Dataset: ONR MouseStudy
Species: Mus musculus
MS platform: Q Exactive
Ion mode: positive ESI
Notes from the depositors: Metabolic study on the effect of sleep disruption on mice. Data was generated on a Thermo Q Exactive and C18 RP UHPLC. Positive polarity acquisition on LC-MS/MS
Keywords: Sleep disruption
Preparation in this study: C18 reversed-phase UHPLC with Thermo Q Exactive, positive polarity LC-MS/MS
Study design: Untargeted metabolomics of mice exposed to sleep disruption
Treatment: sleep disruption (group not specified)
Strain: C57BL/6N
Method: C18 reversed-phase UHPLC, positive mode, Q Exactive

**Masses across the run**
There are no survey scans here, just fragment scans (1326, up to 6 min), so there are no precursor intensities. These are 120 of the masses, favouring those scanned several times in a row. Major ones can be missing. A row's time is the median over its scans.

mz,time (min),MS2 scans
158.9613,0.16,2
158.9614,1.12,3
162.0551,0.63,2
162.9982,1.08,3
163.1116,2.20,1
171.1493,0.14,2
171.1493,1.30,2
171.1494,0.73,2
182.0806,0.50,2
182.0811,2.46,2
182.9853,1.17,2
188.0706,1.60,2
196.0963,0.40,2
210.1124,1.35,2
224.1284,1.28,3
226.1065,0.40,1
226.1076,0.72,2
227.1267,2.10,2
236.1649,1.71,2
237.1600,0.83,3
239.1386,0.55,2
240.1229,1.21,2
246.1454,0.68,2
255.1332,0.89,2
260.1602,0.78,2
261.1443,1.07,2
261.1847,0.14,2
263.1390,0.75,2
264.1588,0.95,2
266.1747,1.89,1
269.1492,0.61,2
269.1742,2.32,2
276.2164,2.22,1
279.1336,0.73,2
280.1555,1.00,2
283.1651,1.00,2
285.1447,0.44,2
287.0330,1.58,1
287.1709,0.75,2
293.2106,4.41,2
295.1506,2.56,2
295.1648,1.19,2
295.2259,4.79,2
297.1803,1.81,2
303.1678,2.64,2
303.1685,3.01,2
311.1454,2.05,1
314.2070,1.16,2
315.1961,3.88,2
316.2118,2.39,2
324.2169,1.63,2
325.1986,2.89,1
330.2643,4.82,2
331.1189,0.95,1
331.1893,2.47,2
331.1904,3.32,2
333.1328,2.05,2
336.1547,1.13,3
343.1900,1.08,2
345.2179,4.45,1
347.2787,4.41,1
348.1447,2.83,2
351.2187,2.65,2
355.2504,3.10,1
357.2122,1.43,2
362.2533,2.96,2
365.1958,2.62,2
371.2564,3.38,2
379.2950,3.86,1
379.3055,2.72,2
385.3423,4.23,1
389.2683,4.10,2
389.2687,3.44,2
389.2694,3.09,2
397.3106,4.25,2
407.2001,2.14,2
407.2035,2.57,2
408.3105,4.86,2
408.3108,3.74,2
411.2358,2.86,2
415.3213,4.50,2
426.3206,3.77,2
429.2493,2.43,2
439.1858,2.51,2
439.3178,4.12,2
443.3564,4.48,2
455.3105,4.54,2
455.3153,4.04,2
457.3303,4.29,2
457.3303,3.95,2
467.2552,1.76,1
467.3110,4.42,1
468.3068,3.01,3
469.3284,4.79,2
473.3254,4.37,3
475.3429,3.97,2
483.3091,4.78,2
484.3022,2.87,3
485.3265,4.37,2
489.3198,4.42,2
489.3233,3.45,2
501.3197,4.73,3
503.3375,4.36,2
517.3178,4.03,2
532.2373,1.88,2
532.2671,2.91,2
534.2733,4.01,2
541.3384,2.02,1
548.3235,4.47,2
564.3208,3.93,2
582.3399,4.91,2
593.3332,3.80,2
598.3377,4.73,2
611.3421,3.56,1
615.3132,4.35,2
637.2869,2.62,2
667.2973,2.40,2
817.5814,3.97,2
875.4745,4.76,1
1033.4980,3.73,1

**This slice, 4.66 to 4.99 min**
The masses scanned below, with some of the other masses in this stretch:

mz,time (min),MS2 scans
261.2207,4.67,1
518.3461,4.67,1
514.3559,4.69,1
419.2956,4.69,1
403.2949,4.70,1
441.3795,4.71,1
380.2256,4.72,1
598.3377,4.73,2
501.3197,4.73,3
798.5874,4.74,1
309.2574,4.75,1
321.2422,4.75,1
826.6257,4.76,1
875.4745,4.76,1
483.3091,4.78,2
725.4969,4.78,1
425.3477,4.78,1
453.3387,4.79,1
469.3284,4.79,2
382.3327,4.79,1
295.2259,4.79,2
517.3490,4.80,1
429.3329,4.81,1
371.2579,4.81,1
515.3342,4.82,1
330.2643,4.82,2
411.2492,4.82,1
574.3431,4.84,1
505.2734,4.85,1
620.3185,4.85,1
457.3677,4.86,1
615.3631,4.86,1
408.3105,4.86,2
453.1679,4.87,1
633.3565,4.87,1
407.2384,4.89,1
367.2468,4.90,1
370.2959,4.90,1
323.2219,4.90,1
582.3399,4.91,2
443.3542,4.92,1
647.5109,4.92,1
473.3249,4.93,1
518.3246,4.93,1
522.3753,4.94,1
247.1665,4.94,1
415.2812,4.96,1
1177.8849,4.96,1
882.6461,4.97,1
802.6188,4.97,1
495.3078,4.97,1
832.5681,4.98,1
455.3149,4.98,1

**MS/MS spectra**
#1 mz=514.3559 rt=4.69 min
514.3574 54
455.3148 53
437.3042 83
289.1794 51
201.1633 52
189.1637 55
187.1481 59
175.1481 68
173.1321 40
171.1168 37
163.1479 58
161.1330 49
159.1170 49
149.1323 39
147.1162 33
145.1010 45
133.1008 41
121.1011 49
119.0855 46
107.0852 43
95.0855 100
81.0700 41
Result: Small ions: 173.1321 C13H17+, 171.1168 C13H15+, 163.1479 C12H19+, 161.1330 C12H17+, 159.1170 C12H15+, 149.1323 C11H17+, 147.1162 C11H15+, 145.1010 C11H13+, 119.0855 C9H11+, 107.0852 C8H11+, 95.0855 C7H11+, 81.0700 C6H9+. No confident formula. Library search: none.

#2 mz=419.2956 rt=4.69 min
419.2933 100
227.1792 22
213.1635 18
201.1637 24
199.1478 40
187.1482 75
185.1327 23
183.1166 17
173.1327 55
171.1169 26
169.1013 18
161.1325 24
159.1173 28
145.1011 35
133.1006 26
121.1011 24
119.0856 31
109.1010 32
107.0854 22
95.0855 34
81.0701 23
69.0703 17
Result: The ion is C29H39O2+.
Fragment ions:
  m/z 69.0703 C5H9+
  m/z 81.0701 C6H9+
  m/z 95.0855 C7H11+
  m/z 107.0854 C8H11+
  m/z 109.1010 C8H13+
  m/z 119.0856 C9H11+
  m/z 145.1011 C11H13+
  m/z 159.1173 C12H15+
  m/z 161.1325 C12H17+
  m/z 169.1013 C13H13+
  m/z 171.1169 C13H15+
  m/z 173.1327 C13H17+
  m/z 183.1166 C14H15+
  m/z 185.1327 C14H17+
  m/z 187.1482 C14H19+
  m/z 199.1478 C15H19+
  m/z 201.1637 C15H21+
  m/z 213.1635 C16H21+
  m/z 227.1792 C17H23+ (C12H16O2 lost)
  m/z 419.2933 precursor

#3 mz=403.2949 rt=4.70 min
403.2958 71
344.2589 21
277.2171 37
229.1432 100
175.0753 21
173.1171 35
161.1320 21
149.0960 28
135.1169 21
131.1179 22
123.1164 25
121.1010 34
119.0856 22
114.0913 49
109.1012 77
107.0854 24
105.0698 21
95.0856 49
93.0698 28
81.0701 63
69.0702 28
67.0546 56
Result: Best ion formula, uncertain: C24H39N2O3+. Another ion of the same compound would help confirm this.
Fragment ions:
  m/z 67.0546 C5H7+
  m/z 69.0702 C5H9+
  m/z 81.0701 C6H9+
  m/z 93.0698 C7H9+
  m/z 95.0856 C7H11+
  m/z 105.0698 C8H9+
  m/z 107.0854 C8H11+
  m/z 109.1012 C8H13+
  m/z 114.0913 C6H12NO+
  m/z 119.0856 C9H11+
  m/z 123.1164 C9H15+
  m/z 131.1179 C6H15N2O+
  m/z 135.1169 C10H15+
  m/z 149.0960 C10H13O+
  m/z 161.1320 C12H17+
  m/z 173.1171 C9H17O3+
  m/z 175.0753 C11H11O2+
  m/z 277.2171 C18H29O2+ (C6H10N2O lost)
  m/z 344.2589 C22H34NO2+ (C2H5NO lost)
  m/z 403.2958 precursor

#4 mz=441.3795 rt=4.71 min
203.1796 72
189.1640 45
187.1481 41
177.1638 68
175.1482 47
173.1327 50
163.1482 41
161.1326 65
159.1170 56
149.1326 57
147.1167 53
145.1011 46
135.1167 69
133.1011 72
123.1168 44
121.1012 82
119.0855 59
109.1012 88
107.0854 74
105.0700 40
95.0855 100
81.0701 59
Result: Tentative formulas, best first: C24H49N4O3+ 0.88. The first would be C24H48N4O3 as [M+H]+. Assuming C24H49N4O3+: assigned product ions: 203.1796 C15H23+, 189.1640 C14H21+, 187.1481 C14H19+, 177.1638 C13H21+, 175.1482 C13H19+, 173.1327 C13H17+, 163.1482 C12H19+, 161.1326 C12H17+, 159.1170 C12H15+, 149.1326 C11H17+, 147.1167 C11H15+, 145.1011 C11H13+, 135.1167 C10H15+, 123.1168 C9H15+, 119.0855 C9H11+, 109.1012 C8H13+, 107.0854 C8H11+, 105.0700 C8H9+, 95.0855 C7H11+, 81.0701 C6H9+. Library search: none.

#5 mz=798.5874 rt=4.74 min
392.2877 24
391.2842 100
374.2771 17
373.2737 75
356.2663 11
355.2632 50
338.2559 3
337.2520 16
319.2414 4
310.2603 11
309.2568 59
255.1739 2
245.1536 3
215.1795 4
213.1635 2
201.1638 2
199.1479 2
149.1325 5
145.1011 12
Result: [2M+NH4]+ of C24H38O4; probably 12-Ketolithocholic acid, CC(CCC(=O)O)C1CCC2C3CCC4CC(O)CCC4(C)C3CC(=O)C12C or a near isomer. Likely class: Steroids and steroid derivatives. Another ion of the same compound would help confirm this.
Fragment ions:
  m/z 145.1011 C11H13+
  m/z 149.1325 C11H17+
  m/z 309.2568 C23H33+
  m/z 319.2414 C24H31+
  m/z 337.2520 C24H33O+
  m/z 355.2632 C24H35O2+
  m/z 373.2737 C24H37O3+
  m/z 391.2842 C24H39O4+

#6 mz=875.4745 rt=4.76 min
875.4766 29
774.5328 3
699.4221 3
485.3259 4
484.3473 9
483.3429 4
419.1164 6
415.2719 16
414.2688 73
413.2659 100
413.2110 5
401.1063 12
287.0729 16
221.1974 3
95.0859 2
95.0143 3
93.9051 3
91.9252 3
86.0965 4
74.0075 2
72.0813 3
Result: Best ion formula, uncertain: C45H72NaO15+. This scan alone may not settle the call.
Fragment ions:
  m/z 287.0729 C10H16NaO8+
  m/z 413.2110 C28H29O3+
  m/z 413.2659 C24H38NaO4+
  m/z 483.3429 C29H48NaO4+
  m/z 875.4766 precursor

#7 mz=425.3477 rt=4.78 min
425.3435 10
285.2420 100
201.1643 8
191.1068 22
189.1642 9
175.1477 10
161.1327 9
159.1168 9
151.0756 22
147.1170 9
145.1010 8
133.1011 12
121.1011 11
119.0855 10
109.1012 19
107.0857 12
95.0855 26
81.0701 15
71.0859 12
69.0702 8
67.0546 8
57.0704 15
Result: Small ions: 161.1327 C12H17+, 159.1168 C12H15+, 147.1170 C11H15+, 145.1010 C11H13+, 119.0855 C9H11+, 109.1012 C8H13+, 107.0857 C8H11+, 95.0855 C7H11+, 81.0701 C6H9+, 71.0859 C5H11+, 69.0702 C5H9+, 67.0546 C5H7+, 57.0704 C4H9+. Tentative formulas, best first: C23H45N4O3+ 0.42. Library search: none.

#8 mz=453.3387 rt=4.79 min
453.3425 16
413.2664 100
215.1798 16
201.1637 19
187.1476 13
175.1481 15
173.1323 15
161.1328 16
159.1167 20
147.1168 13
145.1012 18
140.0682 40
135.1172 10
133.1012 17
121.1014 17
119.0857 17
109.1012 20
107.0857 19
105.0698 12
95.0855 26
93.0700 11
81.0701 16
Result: The ion is C30H45O3+.
Fragment ions:
  m/z 81.0701 C6H9+
  m/z 93.0700 C7H9+
  m/z 95.0855 C7H11+
  m/z 105.0698 C8H9+
  m/z 107.0857 C8H11+
  m/z 109.1012 C8H13+
  m/z 119.0857 C9H11+
  m/z 135.1172 C10H15+
  m/z 145.1012 C11H13+
  m/z 147.1168 C11H15+
  m/z 159.1167 C12H15+
  m/z 161.1328 C12H17+
  m/z 173.1323 C13H17+
  m/z 175.1481 C13H19+
  m/z 187.1476 C14H19+
  m/z 201.1637 C15H21+
  m/z 215.1798 C16H23+

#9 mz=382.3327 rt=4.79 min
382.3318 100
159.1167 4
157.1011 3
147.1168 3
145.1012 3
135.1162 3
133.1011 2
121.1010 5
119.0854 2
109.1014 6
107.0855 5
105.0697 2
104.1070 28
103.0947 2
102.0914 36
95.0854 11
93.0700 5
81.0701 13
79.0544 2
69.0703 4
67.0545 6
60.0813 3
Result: The ion is C23H44NO3+. Likely class: Fatty Acyls.
Fragment ions:
  m/z 60.0813 C3H10N+
  m/z 67.0545 C5H7+
  m/z 69.0703 C5H9+
  m/z 79.0544 C6H7+
  m/z 81.0701 C6H9+
  m/z 93.0700 C7H9+
  m/z 95.0854 C7H11+
  m/z 102.0914 C5H12NO+
  m/z 104.1070 C5H14NO+
  m/z 105.0697 C8H9+
  m/z 107.0855 C8H11+
  m/z 109.1014 C8H13+
  m/z 119.0854 C9H11+
  m/z 135.1162 C10H15+
  m/z 145.1012 C11H13+
  m/z 147.1168 C11H15+
  m/z 157.1011 C12H13+
  m/z 159.1167 C12H15+
  m/z 382.3318 precursor

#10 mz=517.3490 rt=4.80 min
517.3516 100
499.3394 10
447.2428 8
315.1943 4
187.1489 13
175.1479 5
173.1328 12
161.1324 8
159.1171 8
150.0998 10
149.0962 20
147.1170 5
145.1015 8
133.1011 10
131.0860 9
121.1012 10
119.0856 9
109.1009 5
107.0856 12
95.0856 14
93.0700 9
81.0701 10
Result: Best ion formula, uncertain: C31H49O6+. This scan alone may not settle the call.
Fragment ions:
  m/z 81.0701 C6H9+
  m/z 93.0700 C7H9+
  m/z 95.0856 C7H11+
  m/z 107.0856 C8H11+
  m/z 109.1009 C8H13+
  m/z 119.0856 C9H11+
  m/z 131.0860 C10H11+
  m/z 145.1015 C11H13+
  m/z 147.1170 C11H15+
  m/z 149.0962 C10H13O+
  m/z 159.1171 C12H15+
  m/z 161.1324 C12H17+
  m/z 173.1328 C13H17+
  m/z 175.1479 C13H19+
  m/z 187.1489 C14H19+
  m/z 315.1943 C20H27O3+
  m/z 499.3394 C31H47O5+ (H2O lost)
  m/z 517.3516 precursor

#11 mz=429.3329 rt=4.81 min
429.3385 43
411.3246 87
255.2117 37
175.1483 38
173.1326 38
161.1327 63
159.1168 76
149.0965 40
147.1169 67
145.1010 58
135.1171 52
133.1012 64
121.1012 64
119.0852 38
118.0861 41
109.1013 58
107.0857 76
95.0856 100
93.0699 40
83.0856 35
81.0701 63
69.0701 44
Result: Small ions: 173.1326 C13H17+, 161.1327 C12H17+, 159.1168 C12H15+, 149.0965 C10H13O+, 147.1169 C11H15+, 145.1010 C11H13+, 135.1171 C10H15+, 119.0852 C9H11+, 118.0861 C5H12NO2+, 109.1013 C8H13+, 107.0857 C8H11+, 95.0856 C7H11+, 93.0699 C7H9+, 83.0856 C6H11+, 81.0701 C6H9+, 69.0701 C5H9+. No confident formula. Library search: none.

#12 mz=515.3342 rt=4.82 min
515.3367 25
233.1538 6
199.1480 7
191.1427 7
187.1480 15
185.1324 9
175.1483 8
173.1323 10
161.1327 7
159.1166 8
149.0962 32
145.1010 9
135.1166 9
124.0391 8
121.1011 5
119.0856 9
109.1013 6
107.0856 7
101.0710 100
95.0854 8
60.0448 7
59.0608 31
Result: The ion is C31H47O6+. This scan alone may not settle the call. Much of the strong signal is not assigned to this ion.

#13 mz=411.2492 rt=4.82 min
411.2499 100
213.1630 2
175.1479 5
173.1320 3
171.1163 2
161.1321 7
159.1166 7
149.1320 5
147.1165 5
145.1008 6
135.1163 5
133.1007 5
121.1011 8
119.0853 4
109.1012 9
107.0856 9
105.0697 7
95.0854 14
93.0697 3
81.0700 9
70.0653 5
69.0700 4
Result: Small ions: 173.1320 C13H17+, 171.1163 C13H15+, 161.1321 C12H17+, 159.1166 C12H15+, 149.1320 C11H17+, 147.1165 C11H15+, 145.1008 C11H13+, 135.1163 C10H15+, 119.0853 C9H11+, 109.1012 C8H13+, 107.0856 C8H11+, 105.0697 C8H9+, 95.0854 C7H11+, 93.0697 C7H9+, 81.0700 C6H9+, 70.0653 C4H8N+, 69.0700 C5H9+. Often a marker: 70.0653 (proline immonium); isomers are possible. Tentative formulas, best first: C21H35N2O6+ 0.36. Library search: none.

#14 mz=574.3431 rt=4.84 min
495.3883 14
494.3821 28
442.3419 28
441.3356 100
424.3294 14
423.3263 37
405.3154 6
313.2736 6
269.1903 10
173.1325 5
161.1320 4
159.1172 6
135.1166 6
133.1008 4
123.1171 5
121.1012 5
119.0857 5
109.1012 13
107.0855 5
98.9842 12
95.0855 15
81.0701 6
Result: Small ions: 159.1172 C12H15+, 135.1166 C10H15+, 119.0857 C9H11+, 109.1012 C8H13+, 95.0855 C7H11+, 81.0701 C6H9+. No confident formula. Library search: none.

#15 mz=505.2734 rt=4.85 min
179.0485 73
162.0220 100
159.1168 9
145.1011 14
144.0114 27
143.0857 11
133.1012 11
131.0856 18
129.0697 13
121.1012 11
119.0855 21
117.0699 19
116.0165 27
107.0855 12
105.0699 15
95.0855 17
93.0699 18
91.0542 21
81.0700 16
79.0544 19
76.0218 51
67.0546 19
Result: Best ion formula, uncertain: C27H41N2O5S+.
Fragment ions:
  m/z 67.0546 C5H7+
  m/z 76.0218 C2H6NS+
  m/z 79.0544 C6H7+
  m/z 81.0700 C6H9+
  m/z 91.0542 C7H7+
  m/z 93.0699 C7H9+
  m/z 95.0855 C7H11+
  m/z 105.0699 C8H9+
  m/z 107.0855 C8H11+
  m/z 116.0165 C4H6NOS+
  m/z 117.0699 C9H9+
  m/z 119.0855 C9H11+
  m/z 129.0697 C10H9+
  m/z 131.0856 C10H11+
  m/z 143.0857 C11H11+
  m/z 144.0114 C5H6NO2S+
  m/z 145.1011 C11H13+
  m/z 159.1168 C12H15+
  m/z 162.0220 C5H8NO3S+

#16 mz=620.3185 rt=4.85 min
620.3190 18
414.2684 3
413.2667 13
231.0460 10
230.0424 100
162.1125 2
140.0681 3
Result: Best ion formula, uncertain: C29H51NO11P+. Another ion of the same compound would help confirm this.
Fragment ions:
  m/z 230.0424 C5H13NO7P+
  m/z 620.3190 precursor

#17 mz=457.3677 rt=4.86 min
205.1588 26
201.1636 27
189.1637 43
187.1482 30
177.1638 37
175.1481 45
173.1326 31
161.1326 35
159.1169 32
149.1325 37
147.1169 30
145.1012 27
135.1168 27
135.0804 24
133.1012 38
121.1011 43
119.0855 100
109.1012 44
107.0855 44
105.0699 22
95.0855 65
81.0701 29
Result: Likely formula C30H48O3 ([M+H]+, ion C30H49O3+). Likely class: Prenol lipids.
Fragment ions:
  m/z 81.0701 C6H9+
  m/z 95.0855 C7H11+
  m/z 105.0699 C8H9+
  m/z 107.0855 C8H11+
  m/z 109.1012 C8H13+
  m/z 119.0855 C9H11+
  m/z 135.0804 C9H11O+
  m/z 135.1168 C10H15+
  m/z 145.1012 C11H13+
  m/z 147.1169 C11H15+
  m/z 149.1325 C11H17+
  m/z 159.1169 C12H15+
  m/z 161.1326 C12H17+
  m/z 173.1326 C13H17+
  m/z 175.1481 C13H19+
  m/z 177.1638 C13H21+
  m/z 187.1482 C14H19+
  m/z 189.1637 C14H21+
  m/z 201.1636 C15H21+
  m/z 205.1588 C14H21O+

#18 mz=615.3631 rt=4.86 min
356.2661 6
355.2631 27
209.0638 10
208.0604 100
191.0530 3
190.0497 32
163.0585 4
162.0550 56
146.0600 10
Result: Best ion formula, uncertain: C34H51N2O8+. Likely class: Steroids and steroid derivatives.
Fragment ions:
  m/z 146.0600 C9H8NO+
  m/z 162.0550 C9H8NO2+
  m/z 190.0497 C10H8NO3+
  m/z 208.0604 C10H10NO4+
  m/z 355.2631 C24H35O2+

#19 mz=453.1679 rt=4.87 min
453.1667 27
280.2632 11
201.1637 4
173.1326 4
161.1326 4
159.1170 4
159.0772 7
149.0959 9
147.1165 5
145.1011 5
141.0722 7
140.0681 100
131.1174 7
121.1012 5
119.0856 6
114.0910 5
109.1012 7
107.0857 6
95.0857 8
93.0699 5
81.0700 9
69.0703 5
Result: Small ions: 119.0856 C9H11+, 109.1012 C8H13+, 107.0857 C8H11+, 95.0857 C7H11+, 93.0699 C7H9+, 81.0700 C6H9+, 69.0703 C5H9+. No confident formula. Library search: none.

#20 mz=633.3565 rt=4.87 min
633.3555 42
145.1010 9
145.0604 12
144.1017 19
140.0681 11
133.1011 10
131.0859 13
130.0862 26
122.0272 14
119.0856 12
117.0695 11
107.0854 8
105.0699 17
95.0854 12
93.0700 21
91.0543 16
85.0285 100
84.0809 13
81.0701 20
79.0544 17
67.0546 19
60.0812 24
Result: Small ions: 145.1010 C11H13+, 145.0604 C5H9N2O3+, 131.0859 C10H11+, 119.0856 C9H11+, 117.0695 C9H9+, 107.0854 C8H11+, 105.0699 C8H9+, 95.0854 C7H11+, 93.0700 C7H9+, 91.0543 C7H7+, 85.0285 C4H5O2+, 84.0809 C5H10N+, 81.0701 C6H9+, 79.0544 C6H7+, 67.0546 C5H7+, 60.0812 C3H10N+. Often a marker: 91.0543 (benzyl or tropylium), 85.0285 (the acylcarnitine marker); isomers are possible. No confident formula. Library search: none.

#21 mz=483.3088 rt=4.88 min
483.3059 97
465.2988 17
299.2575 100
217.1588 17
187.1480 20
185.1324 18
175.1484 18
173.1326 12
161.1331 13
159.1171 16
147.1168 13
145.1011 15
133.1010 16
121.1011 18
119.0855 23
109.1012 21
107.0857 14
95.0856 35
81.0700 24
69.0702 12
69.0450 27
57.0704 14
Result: Mass differences fit H2O to 465.2988. Tentative formulas, best first: C30H43O5+ 0.89. Assuming C30H43O5+: fragment formulas: 465.2988 C30H41O4+, 299.2575 C18H35O3+, 217.1588 C15H21O+, 187.1480 C14H19+, 185.1324 C14H17+, 175.1484 C13H19+, 173.1326 C13H17+, 161.1331 C12H17+, 159.1171 C12H15+, 147.1168 C11H15+, 145.1011 C11H13+, 119.0855 C9H11+, 109.1012 C8H13+, 107.0857 C8H11+, 95.0856 C7H11+, 81.0700 C6H9+, 69.0702 C5H9+, 57.0704 C4H9+. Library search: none. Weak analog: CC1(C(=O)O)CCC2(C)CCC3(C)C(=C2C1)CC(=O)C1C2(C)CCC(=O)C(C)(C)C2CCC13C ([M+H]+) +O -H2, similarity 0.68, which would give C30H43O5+.

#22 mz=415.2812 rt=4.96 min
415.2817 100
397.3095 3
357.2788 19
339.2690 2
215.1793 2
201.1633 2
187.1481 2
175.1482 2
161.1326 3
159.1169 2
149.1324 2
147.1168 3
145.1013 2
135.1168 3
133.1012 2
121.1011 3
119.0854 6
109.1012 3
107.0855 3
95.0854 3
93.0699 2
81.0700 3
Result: The ion is C24H40NaO4+. Likely class: Steroids and steroid derivatives.
Fragment ions:
  m/z 81.0700 C6H9+
  m/z 93.0699 C7H9+
  m/z 95.0854 C7H11+
  m/z 107.0855 C8H11+
  m/z 109.1012 C8H13+
  m/z 119.0854 C9H11+
  m/z 135.1168 C10H15+
  m/z 145.1013 C11H13+
  m/z 147.1168 C11H15+
  m/z 149.1324 C11H17+
  m/z 159.1169 C12H15+
  m/z 161.1326 C12H17+
  m/z 175.1482 C13H19+
  m/z 187.1481 C14H19+
  m/z 201.1633 C15H21+
  m/z 215.1793 C16H23+
  m/z 339.2690 C24H35O+
  m/z 357.2788 C24H37O2+
  m/z 415.2817 precursor

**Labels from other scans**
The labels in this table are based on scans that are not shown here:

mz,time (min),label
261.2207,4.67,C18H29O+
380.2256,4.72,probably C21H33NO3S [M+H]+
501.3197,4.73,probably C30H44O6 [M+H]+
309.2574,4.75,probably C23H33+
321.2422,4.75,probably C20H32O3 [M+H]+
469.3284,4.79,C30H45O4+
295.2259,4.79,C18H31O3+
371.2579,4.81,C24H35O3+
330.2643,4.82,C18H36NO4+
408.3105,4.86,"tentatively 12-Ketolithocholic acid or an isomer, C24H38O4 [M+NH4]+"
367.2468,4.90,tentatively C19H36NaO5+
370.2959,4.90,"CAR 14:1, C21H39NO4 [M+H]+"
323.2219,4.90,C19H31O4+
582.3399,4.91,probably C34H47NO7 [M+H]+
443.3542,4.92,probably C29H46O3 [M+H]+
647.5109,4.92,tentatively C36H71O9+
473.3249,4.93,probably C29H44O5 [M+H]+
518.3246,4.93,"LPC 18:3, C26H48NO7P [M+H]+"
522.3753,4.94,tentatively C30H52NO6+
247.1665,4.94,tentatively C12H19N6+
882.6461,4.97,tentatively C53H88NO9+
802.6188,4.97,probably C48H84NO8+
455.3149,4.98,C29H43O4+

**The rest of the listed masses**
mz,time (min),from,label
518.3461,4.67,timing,probably [M+NH4]+ of the molecule that gives 501.3197 (C30H44O6)
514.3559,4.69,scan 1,unlabelled
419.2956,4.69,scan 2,C29H39O2+
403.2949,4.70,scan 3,tentatively C24H39N2O3+
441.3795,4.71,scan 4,unlabelled
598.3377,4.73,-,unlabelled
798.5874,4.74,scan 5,"likely 12-Ketolithocholic acid or an isomer, C24H38O4 [2M+NH4]+"
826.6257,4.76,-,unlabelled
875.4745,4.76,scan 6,tentatively C45H72NaO15+
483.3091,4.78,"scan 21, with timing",probably [M+H-H2O]+ of the molecule that gives 501.3197 (C30H44O6)
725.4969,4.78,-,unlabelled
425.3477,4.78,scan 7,unlabelled
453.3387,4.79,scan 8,C30H45O3+
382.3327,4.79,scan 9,C23H44NO3+
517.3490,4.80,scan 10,tentatively C31H49O6+
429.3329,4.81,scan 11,unlabelled
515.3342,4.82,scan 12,probably C31H47O6+ (the spectrum may be mixed)
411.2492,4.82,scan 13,unlabelled
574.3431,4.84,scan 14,unlabelled
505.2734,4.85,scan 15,tentatively C27H41N2O5S+
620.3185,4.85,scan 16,tentatively C29H51NO11P+
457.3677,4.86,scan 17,probably C30H48O3 [M+H]+
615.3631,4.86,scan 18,tentatively C34H51N2O8+
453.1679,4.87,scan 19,unlabelled
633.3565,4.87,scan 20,unlabelled
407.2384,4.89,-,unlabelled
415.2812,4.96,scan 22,C24H40NaO4+
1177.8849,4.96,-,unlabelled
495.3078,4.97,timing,probably [M+Na]+ of the molecule that gives 473.3249 (C29H44O5)
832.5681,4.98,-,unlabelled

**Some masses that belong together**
- At 4.73 min, 3 masses probably come from one molecule, C30H44O6: 501.3197 [M+H]+, 518.3461 [M+NH4]+ and 483.3091 [M+H-H2O]+.
- At 4.93 min, 2 masses probably come from one molecule, C29H44O5: 473.3249 [M+H]+ and 495.3078 [M+Na]+.